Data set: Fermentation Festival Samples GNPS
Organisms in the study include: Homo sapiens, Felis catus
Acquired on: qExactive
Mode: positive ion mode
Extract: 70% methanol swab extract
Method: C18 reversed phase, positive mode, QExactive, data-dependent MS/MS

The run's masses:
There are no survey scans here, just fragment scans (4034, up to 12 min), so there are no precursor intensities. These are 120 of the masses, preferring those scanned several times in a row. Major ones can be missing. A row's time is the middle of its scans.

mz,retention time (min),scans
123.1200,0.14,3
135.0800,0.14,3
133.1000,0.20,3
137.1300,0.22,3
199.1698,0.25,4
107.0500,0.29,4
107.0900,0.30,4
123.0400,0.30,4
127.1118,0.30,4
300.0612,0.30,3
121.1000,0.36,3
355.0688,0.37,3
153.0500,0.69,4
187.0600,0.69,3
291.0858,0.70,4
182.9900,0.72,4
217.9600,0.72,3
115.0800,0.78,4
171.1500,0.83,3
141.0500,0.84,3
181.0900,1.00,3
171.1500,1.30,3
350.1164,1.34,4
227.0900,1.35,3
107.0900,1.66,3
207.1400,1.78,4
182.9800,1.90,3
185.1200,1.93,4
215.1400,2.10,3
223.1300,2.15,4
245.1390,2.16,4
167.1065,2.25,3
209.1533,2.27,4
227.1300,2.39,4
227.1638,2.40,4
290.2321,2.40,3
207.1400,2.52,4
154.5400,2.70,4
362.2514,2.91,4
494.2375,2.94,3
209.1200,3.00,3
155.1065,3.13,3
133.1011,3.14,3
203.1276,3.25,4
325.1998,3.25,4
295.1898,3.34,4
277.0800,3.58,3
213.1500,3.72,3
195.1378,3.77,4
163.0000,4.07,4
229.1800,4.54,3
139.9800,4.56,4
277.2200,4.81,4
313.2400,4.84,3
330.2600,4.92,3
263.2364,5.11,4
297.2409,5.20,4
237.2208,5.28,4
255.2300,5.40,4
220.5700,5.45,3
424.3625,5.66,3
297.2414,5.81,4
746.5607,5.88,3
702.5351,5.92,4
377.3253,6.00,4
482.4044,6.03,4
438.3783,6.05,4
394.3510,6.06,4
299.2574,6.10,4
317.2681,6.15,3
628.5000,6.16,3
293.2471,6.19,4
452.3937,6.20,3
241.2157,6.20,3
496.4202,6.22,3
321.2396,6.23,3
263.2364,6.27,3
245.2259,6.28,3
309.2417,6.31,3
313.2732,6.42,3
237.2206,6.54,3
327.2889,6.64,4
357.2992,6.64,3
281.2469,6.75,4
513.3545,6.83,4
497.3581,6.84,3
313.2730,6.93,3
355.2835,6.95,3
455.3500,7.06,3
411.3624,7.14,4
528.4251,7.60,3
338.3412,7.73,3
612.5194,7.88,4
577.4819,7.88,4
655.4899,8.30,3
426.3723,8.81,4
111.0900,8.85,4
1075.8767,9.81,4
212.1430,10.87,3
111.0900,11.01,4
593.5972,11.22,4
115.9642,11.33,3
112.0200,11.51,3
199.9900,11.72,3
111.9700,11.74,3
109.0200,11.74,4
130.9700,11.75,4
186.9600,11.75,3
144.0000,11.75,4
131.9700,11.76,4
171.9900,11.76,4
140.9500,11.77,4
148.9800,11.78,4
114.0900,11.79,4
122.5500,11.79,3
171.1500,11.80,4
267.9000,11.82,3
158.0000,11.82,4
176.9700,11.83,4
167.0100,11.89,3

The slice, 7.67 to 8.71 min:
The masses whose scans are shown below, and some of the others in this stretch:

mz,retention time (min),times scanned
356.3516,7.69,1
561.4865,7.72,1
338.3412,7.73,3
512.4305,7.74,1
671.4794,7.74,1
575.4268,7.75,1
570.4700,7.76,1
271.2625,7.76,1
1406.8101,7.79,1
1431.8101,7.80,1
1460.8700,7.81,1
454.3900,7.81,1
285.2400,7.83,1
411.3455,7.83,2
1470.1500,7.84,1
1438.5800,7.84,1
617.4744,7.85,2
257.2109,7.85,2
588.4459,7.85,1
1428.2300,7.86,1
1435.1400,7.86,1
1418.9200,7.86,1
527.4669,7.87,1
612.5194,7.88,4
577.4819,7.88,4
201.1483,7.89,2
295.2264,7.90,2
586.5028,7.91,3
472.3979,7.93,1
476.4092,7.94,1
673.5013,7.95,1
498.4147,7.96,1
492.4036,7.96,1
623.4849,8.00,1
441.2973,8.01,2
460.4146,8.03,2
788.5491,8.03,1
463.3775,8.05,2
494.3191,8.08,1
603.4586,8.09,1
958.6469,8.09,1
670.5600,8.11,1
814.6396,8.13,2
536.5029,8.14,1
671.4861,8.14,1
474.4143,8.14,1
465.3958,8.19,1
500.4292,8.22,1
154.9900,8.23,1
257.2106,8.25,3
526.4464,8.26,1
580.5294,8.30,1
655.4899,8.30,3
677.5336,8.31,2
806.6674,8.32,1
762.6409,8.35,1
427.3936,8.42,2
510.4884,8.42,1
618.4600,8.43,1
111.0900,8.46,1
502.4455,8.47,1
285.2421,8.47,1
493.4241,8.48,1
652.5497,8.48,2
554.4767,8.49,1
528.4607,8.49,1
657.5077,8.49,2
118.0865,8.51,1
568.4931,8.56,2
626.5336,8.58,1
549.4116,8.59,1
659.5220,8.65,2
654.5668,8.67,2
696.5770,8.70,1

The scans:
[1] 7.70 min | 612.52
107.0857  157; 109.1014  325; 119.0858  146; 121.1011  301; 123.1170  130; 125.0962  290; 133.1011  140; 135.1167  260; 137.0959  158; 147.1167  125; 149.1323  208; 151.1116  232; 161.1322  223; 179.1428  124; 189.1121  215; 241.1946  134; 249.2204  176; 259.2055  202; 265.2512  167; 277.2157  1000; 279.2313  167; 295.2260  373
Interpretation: Low-mass fragments fit 161.1322 C12H17+, 149.1323 C11H17+, 147.1167 C11H15+, 135.1167 C10H15+, 133.1011 C10H13+, 125.0962 C8H13O+, 123.1170 C9H15+, 119.0858 C9H11+, 109.1014 C8H13+, 107.0857 C8H11+.

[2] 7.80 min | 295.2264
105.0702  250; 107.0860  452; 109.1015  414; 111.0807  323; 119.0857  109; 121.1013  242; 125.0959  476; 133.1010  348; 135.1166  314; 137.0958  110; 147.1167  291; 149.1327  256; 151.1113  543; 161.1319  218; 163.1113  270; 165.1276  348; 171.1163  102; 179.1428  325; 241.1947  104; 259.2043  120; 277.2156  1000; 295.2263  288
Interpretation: [M+H]+ of C18H30O3. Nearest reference: FA 18:3;O; the fit is partial. The places of the oxygens and of any double bond are not determined.
Annotated peaks:
  295.2263: C18H31O3+ precursor
  277.2156: C18H29O2+ loss of H2O
  259.2043: C18H27O+ loss of 2 H2O
  241.1947: C18H25+ loss of 3 H2O
  179.1428: C12H19O+
  165.1276: C11H17O+
  163.1113: C11H15O+
  161.1319: C12H17+
  151.1113: C10H15O+
  149.1327: C11H17+
  147.1167: C11H15+
  137.0958: C9H13O+
  135.1166: C10H15+
  133.1010: C10H13+
  119.0857: C9H11+
  111.0807: C7H11O+
  109.1015: C8H13+
  107.0860: C8H11+
  105.0702: C8H9+

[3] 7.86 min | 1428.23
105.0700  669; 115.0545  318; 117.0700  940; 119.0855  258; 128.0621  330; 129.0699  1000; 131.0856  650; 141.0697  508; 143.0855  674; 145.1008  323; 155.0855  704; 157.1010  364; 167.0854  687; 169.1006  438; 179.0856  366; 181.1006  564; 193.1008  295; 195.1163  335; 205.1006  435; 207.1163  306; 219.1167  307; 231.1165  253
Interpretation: Low-mass fragments fit 169.1006 C13H13+, 157.1010 C12H13+, 155.0855 C12H11+, 145.1008 C11H13+, 143.0855 C11H11+, 141.0697 C11H9+, 131.0856 C10H11+, 129.0699 C10H9+, 119.0855 C9H11+, 117.0700 C9H9+, 115.0545 C9H7+, 105.0700 C8H9+.

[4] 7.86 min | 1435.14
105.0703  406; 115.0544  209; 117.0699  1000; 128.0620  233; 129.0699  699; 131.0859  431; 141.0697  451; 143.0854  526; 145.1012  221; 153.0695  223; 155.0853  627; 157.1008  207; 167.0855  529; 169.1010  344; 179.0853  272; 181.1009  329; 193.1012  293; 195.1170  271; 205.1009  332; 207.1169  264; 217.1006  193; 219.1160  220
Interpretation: Low-mass fragments fit 169.1010 C13H13+, 157.1008 C12H13+, 155.0853 C12H11+, 145.1012 C11H13+, 143.0854 C11H11+, 141.0697 C11H9+, 131.0859 C10H11+, 129.0699 C10H9+, 117.0699 C9H9+, 115.0544 C9H7+, 105.0703 C8H9+.

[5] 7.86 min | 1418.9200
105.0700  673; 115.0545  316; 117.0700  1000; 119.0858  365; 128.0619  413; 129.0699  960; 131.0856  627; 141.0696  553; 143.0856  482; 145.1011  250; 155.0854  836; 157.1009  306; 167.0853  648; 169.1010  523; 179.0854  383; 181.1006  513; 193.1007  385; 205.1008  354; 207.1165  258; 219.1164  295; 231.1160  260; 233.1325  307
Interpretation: Low-mass fragments fit 169.1010 C13H13+, 157.1009 C12H13+, 155.0854 C12H11+, 145.1011 C11H13+, 143.0856 C11H11+, 141.0696 C11H9+, 131.0856 C10H11+, 129.0699 C10H9+, 119.0858 C9H11+, 117.0700 C9H9+, 115.0545 C9H7+, 105.0700 C8H9+.

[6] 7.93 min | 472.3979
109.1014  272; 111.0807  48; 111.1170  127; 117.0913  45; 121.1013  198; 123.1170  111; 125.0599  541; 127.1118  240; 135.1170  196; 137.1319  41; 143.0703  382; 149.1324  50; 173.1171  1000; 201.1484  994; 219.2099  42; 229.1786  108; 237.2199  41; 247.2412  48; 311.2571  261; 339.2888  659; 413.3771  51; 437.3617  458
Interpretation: Fragments are those of a diacylglycerol. Mass fits DG 24:1, C27H50O5, as [M+NH4]+.
Annotated peaks:
  437.3617: C27H49O4+ loss of H2O + NH3
  339.2888: C21H39O3+
  311.2571: C19H35O3+
  247.2412: C18H31+
  237.2199: C16H29O+
  229.1786: C13H25O3+
  219.2099: C16H27+
  201.1484: C11H21O3+
  173.1171: C9H17O3+
  149.1324: C11H17+
  143.0703: C7H11O3+
  137.1319: C10H17+
  135.1170: C10H15+
  127.1118: C8H15O+
  125.0599: C7H9O2+
  123.1170: C9H15+
  117.0913: C6H13O2+
  111.1170: C8H15+
  111.0807: C7H11O+
  109.1014: C8H13+

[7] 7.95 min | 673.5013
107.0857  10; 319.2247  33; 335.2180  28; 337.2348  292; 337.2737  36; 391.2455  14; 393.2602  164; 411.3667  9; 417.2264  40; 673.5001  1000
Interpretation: No annotation.

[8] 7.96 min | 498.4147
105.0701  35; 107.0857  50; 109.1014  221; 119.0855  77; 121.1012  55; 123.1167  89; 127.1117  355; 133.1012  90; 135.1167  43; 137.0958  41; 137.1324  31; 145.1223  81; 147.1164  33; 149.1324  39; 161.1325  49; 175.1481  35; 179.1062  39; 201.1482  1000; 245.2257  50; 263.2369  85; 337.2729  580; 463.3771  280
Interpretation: Lipid: DG 8:0_18:2 (C29H52O5, [M+NH4]+). Double-bond positions are not determined.
Annotated peaks:
  463.3771: C29H51O4+ loss of H2O + NH3
  337.2729: C21H37O3+
  263.2369: C18H31O+
  245.2257: C18H29+
  201.1482: C11H21O3+
  161.1325: C12H17+
  145.1223: C8H17O2+
  137.0958: C9H13O+
  135.1167: C10H15+
  133.1012: C10H13+
  127.1117: C8H15O+
  123.1167: C9H15+
  119.0855: C9H11+
  109.1014: C8H13+
  107.0857: C8H11+

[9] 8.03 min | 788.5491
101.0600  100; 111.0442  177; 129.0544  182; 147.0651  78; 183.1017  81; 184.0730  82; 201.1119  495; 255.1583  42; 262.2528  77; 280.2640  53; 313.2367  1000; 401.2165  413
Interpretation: Low-mass fragments fit 111.0442 C6H7O2+, 101.0600 C5H9O2+.

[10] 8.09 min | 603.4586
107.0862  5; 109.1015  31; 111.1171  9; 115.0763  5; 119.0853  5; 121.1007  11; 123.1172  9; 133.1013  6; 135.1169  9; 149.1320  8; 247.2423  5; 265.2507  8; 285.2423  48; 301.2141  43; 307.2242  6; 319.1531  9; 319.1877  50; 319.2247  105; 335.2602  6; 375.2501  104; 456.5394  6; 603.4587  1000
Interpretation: Low-mass fragments fit 149.1320 C11H17+, 135.1169 C10H15+, 133.1013 C10H13+, 123.1172 C9H15+, 119.0853 C9H11+, 111.1171 C8H15+, 109.1015 C8H13+, 107.0862 C8H11+.

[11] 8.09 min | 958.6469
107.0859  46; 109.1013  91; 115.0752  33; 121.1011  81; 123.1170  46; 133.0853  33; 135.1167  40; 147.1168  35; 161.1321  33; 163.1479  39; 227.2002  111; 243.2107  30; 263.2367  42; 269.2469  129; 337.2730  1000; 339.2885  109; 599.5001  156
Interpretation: DGDG 18:2_18:2, C51H88O15, [M+NH4]+; digalactosyldiacylglycerol by its class-specific fragments.
Annotated peaks:
  599.5001: C39H67O4+
  339.2885: C21H39O3+
  337.2730: C21H37O3+
  269.2469: C17H33O2+
  263.2367: C18H31O+
  227.2002: C14H27O2+
  135.1167: C10H15+
  123.1170: C9H15+
  109.1013: C8H13+
  107.0859: C8H11+

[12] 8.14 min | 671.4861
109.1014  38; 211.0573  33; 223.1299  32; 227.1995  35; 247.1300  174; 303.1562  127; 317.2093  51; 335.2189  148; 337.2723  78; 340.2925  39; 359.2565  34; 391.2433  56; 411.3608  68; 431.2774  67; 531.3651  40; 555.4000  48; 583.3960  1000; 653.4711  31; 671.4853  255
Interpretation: No confident match or formula.

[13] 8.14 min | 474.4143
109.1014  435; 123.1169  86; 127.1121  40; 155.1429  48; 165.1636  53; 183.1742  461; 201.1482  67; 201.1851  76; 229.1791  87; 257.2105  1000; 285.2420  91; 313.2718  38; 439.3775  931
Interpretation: diacylglycerol; DG 12:0_12:0; C27H52O5; [M+NH4]+.
Annotated peaks:
  439.3775: C27H51O4+ loss of H2O + NH3
  285.2420: C17H33O3+
  257.2105: C15H29O3+
  229.1791: C13H25O3+
  201.1851: C12H25O2+
  201.1482: C11H21O3+
  183.1742: C12H23O+
  165.1636: C12H21+
  155.1429: C10H19O+
  123.1169: C9H15+
  109.1014: C8H13+

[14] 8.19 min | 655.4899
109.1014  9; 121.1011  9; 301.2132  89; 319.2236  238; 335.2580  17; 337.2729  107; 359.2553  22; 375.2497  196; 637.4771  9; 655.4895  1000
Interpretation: Unassigned.

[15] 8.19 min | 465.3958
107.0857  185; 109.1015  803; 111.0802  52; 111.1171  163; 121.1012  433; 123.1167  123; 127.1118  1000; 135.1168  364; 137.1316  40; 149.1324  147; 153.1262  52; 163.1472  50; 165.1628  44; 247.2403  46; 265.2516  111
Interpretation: Low-mass fragments fit 163.1472 C12H19+, 149.1324 C11H17+, 135.1168 C10H15+, 127.1118 C8H15O+, 123.1167 C9H15+, 111.1171 C8H15+, 109.1015 C8H13+, 107.0857 C8H11+.

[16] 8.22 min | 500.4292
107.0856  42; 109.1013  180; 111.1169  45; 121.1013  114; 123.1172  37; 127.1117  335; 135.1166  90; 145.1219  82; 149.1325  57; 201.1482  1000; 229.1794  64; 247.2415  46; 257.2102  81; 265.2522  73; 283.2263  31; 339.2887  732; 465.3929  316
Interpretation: Level 3: DG 8:0_18:1 | C29H54O5 | [M+NH4]+.
Annotated peaks:
  465.3929: C29H53O4+ loss of H2O + NH3
  339.2887: C21H39O3+
  265.2522: C18H33O+
  257.2102: C15H29O3+
  247.2415: C18H31+
  229.1794: C13H25O3+
  201.1482: C11H21O3+
  149.1325: C11H17+
  145.1219: C8H17O2+
  135.1166: C10H15+
  127.1117: C8H15O+
  111.1169: C8H15+
  109.1013: C8H13+
  107.0856: C8H11+

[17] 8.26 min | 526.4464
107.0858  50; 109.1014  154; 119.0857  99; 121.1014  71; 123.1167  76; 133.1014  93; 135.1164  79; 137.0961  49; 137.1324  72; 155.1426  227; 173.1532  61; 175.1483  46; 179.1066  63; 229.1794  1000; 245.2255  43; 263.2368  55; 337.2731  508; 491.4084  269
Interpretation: Level 3: DG 10:0_18:2 | C31H56O5 | [M+NH4]+. Double-bond positions are not determined.
Annotated peaks:
  491.4084: C31H55O4+ loss of H2O + NH3
  337.2731: C21H37O3+
  263.2368: C18H31O+
  245.2255: C18H29+
  229.1794: C13H25O3+
  179.1066: C11H15O2+
  175.1483: C13H19+
  173.1532: C10H21O2+
  155.1426: C10H19O+
  137.1324: C10H17+
  137.0961: C9H13O+
  135.1164: C10H15+
  133.1014: C10H13+
  123.1167: C9H15+
  119.0857: C9H11+
  109.1014: C8H13+
  107.0858: C8H11+

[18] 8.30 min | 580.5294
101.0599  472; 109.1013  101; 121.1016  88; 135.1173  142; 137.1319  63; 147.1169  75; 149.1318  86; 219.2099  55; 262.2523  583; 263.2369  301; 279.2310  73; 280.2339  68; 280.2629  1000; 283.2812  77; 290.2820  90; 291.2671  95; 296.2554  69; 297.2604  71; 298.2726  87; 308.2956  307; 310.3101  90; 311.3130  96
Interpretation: Low-mass fragments fit 149.1318 C11H17+, 147.1169 C11H15+, 137.1319 C10H17+, 135.1173 C10H15+, 109.1013 C8H13+, 101.0599 C5H9O2+.

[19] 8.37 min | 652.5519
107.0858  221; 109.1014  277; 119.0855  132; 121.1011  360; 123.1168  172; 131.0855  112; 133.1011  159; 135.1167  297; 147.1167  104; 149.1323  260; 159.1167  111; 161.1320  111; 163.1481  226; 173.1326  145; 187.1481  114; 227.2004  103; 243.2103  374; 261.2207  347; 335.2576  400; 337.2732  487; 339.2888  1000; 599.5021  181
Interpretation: Low-mass fragments fit 173.1326 C13H17+, 163.1481 C12H19+, 161.1320 C12H17+, 159.1167 C12H15+, 149.1323 C11H17+, 147.1167 C11H15+, 135.1167 C10H15+, 133.1011 C10H13+, 131.0855 C10H11+, 123.1168 C9H15+, 119.0855 C9H11+, 109.1014 C8H13+, 107.0858 C8H11+.

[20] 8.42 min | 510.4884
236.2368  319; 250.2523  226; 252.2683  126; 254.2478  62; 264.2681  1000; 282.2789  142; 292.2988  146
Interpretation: Level 3: Cer 32:1;O2 | C32H63NO3 | [M+H]+.
Annotated peaks:
  292.2988: C20H38N+
  282.2789: C18H36NO+
  264.2681: C18H34N+
  254.2478: C16H32NO+
  252.2683: C17H34N+
  250.2523: C17H32N+
  236.2368: C16H30N+

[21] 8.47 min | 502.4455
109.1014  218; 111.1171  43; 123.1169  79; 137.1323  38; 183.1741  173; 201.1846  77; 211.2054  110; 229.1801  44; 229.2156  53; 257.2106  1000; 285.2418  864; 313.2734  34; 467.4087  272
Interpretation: Fragments are those of a diacylglycerol. Mass fits DG 12:0_14:0, C29H56O5, as [M+NH4]+.
Annotated peaks:
  467.4087: C29H55O4+ loss of H2O + NH3
  285.2418: C17H33O3+
  257.2106: C15H29O3+
  229.2156: C14H29O2+
  229.1801: C13H25O3+
  211.2054: C14H27O+
  201.1846: C12H25O2+
  183.1741: C12H23O+
  123.1169: C9H15+
  111.1171: C8H15+
  109.1014: C8H13+

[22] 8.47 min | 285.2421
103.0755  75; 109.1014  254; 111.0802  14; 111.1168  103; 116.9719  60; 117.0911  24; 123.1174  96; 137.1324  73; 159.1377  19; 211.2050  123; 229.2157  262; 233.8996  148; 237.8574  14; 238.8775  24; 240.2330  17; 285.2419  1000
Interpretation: Low-mass fragments fit 137.1324 C10H17+, 123.1174 C9H15+, 117.0911 C6H13O2+, 111.1168 C8H15+, 109.1014 C8H13+, 103.0755 C5H11O2+.

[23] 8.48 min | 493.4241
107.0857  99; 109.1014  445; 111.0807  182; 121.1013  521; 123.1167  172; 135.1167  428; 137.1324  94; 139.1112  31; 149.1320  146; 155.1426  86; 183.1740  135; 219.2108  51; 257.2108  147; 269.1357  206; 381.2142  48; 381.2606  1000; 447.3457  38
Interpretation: Low-mass fragments fit 149.1320 C11H17+, 137.1324 C10H17+, 135.1167 C10H15+, 123.1167 C9H15+, 111.0807 C7H11O+, 109.1014 C8H13+, 107.0857 C8H11+.

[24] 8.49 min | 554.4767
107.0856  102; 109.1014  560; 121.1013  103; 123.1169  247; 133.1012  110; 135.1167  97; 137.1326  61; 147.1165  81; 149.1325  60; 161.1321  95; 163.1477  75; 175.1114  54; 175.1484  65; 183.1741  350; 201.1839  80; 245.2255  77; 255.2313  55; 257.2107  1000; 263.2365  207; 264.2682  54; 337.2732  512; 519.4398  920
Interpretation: Level 3: DG 12:0_18:2 | C33H60O5 | [M+NH4]+.
Annotated peaks:
  519.4398: C33H59O4+ loss of H2O + NH3
  337.2732: C21H37O3+
  264.2682: C18H34N+
  263.2365: C18H31O+
  257.2107: C15H29O3+
  255.2313: C16H31O2+
  245.2255: C18H29+
  201.1839: C12H25O2+
  183.1741: C12H23O+
  175.1484: C13H19+
  175.1114: C12H15O+
  163.1477: C12H19+
  161.1321: C12H17+
  149.1325: C11H17+
  147.1165: C11H15+
  137.1326: C10H17+
  135.1167: C10H15+
  133.1012: C10H13+
  123.1169: C9H15+
  109.1014: C8H13+
  107.0856: C8H11+

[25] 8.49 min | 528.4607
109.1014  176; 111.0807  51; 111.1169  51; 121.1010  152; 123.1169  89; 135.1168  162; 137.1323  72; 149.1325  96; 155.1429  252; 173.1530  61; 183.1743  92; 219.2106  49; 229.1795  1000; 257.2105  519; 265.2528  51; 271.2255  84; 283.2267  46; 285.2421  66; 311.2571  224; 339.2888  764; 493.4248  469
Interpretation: DG 28:1, C31H58O5, [M+NH4]+; diacylglycerol by its class-specific fragments.
Annotated peaks:
  493.4248: C31H57O4+ loss of H2O + NH3
  339.2888: C21H39O3+
  311.2571: C19H35O3+
  285.2421: C17H33O3+
  283.2267: C17H31O3+
  271.2255: C16H31O3+
  265.2528: C18H33O+
  257.2105: C15H29O3+
  229.1795: C13H25O3+
  219.2106: C16H27+
  183.1743: C12H23O+
  173.1530: C10H21O2+
  155.1429: C10H19O+
  149.1325: C11H17+
  137.1323: C10H17+
  135.1168: C10H15+
  123.1169: C9H15+
  111.1169: C8H15+
  111.0807: C7H11O+
  109.1014: C8H13+

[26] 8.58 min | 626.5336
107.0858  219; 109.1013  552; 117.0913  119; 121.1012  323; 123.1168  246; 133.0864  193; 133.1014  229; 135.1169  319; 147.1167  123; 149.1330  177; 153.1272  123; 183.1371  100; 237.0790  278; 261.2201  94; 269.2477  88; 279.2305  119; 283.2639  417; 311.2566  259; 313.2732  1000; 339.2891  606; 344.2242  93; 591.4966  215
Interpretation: Low-mass fragments fit 149.1330 C11H17+, 147.1167 C11H15+, 135.1169 C10H15+, 133.1014 C10H13+, 133.0864 C6H13O3+, 123.1168 C9H15+, 117.0913 C6H13O2+, 109.1013 C8H13+, 107.0858 C8H11+. Often a marker: 133.0864 (polyethylene glycol unit); isomers are possible.

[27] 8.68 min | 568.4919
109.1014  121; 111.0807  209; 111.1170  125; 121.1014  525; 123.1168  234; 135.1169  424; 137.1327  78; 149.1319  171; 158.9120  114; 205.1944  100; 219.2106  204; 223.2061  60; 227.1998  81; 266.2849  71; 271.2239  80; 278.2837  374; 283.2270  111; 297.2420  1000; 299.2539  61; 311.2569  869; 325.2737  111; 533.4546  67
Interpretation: Formula only (level 4): ion C34H66NO5+; adduct uncertain.
Annotated peaks:
  533.4546: C34H61O4+ loss of H2O + NH3
  325.2737: C20H37O3+
  311.2569: C19H35O3+
  297.2420: C18H33O3+
  283.2270: C17H31O3+
  278.2837: C19H36N+
  266.2849: C18H36N+
  227.1998: C14H27O2+
  223.2061: C15H27O+
  219.2106: C16H27+
  205.1944: C15H25+
  149.1319: C11H17+
  137.1327: C10H17+
  135.1169: C10H15+
  123.1168: C9H15+
  111.1170: C8H15+
  111.0807: C7H11O+
  109.1014: C8H13+

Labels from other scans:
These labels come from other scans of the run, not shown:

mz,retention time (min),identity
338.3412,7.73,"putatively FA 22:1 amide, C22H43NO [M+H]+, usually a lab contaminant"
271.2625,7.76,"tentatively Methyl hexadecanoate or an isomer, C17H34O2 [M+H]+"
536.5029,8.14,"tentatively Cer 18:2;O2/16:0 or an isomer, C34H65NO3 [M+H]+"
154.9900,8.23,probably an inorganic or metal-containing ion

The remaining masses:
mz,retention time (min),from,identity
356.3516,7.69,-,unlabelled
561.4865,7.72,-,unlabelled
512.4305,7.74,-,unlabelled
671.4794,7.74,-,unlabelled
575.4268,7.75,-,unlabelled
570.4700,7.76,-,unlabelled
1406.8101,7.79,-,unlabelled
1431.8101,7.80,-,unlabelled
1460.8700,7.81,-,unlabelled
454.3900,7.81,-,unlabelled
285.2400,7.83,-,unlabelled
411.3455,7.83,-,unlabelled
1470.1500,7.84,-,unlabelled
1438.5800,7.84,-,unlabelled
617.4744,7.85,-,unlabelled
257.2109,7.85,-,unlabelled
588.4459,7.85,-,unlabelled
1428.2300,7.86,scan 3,unlabelled
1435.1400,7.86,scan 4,unlabelled
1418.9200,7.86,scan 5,unlabelled
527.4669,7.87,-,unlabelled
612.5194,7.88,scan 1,unlabelled
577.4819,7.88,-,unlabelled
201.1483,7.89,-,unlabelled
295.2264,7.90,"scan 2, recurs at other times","tentatively FA 18:3;O or an isomer, C18H30O3 [M+H]+ (perhaps background, or a peak's tail)"
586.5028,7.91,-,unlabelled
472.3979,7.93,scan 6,"DG 24:1, C27H50O5 [M+NH4]+"
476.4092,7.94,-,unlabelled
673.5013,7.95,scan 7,unlabelled
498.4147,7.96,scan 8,"DG 8:0_18:2, C29H52O5 [M+NH4]+"
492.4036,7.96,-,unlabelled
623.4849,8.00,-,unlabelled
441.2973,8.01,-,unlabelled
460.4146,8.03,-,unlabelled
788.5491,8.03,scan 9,unlabelled
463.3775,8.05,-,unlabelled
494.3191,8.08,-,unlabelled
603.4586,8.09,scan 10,unlabelled
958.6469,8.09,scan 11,"DGDG 18:2_18:2, C51H88O15 [M+NH4]+"
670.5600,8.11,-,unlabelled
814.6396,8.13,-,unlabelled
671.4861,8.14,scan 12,unlabelled
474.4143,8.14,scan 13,"DG 12:0_12:0, C27H52O5 [M+NH4]+"
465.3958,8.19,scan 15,unlabelled
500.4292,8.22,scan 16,"DG 8:0_18:1, C29H54O5 [M+NH4]+"
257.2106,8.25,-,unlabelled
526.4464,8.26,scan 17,"DG 10:0_18:2, C31H56O5 [M+NH4]+"
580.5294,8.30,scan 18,unlabelled
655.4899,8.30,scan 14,unlabelled
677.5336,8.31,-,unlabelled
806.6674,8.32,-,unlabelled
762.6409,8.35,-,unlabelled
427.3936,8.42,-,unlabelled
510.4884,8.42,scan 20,"Cer 32:1;O2, C32H63NO3 [M+H]+"
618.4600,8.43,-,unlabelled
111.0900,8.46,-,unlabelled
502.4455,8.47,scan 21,"DG 12:0_14:0, C29H56O5 [M+NH4]+"
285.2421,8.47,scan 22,unlabelled
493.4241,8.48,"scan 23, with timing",probably [M+H-H2O]+ of the molecule that gives 528.4607 (DG 28:1)
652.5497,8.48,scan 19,unlabelled
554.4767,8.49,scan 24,"DG 12:0_18:2, C33H60O5 [M+NH4]+"
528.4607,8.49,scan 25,"DG 28:1, C31H58O5 [M+NH4]+"
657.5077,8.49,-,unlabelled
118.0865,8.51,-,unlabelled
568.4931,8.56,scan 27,C34H66NO5+
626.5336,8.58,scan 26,unlabelled
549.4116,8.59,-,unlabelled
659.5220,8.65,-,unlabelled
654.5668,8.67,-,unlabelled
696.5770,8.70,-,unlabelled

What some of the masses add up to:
- At 8.49 min, 2 masses probably come from one molecule, DG 28:1 (C31H58O5): 528.4607 [M+NH4]+ and 493.4241 [M+H-H2O]+.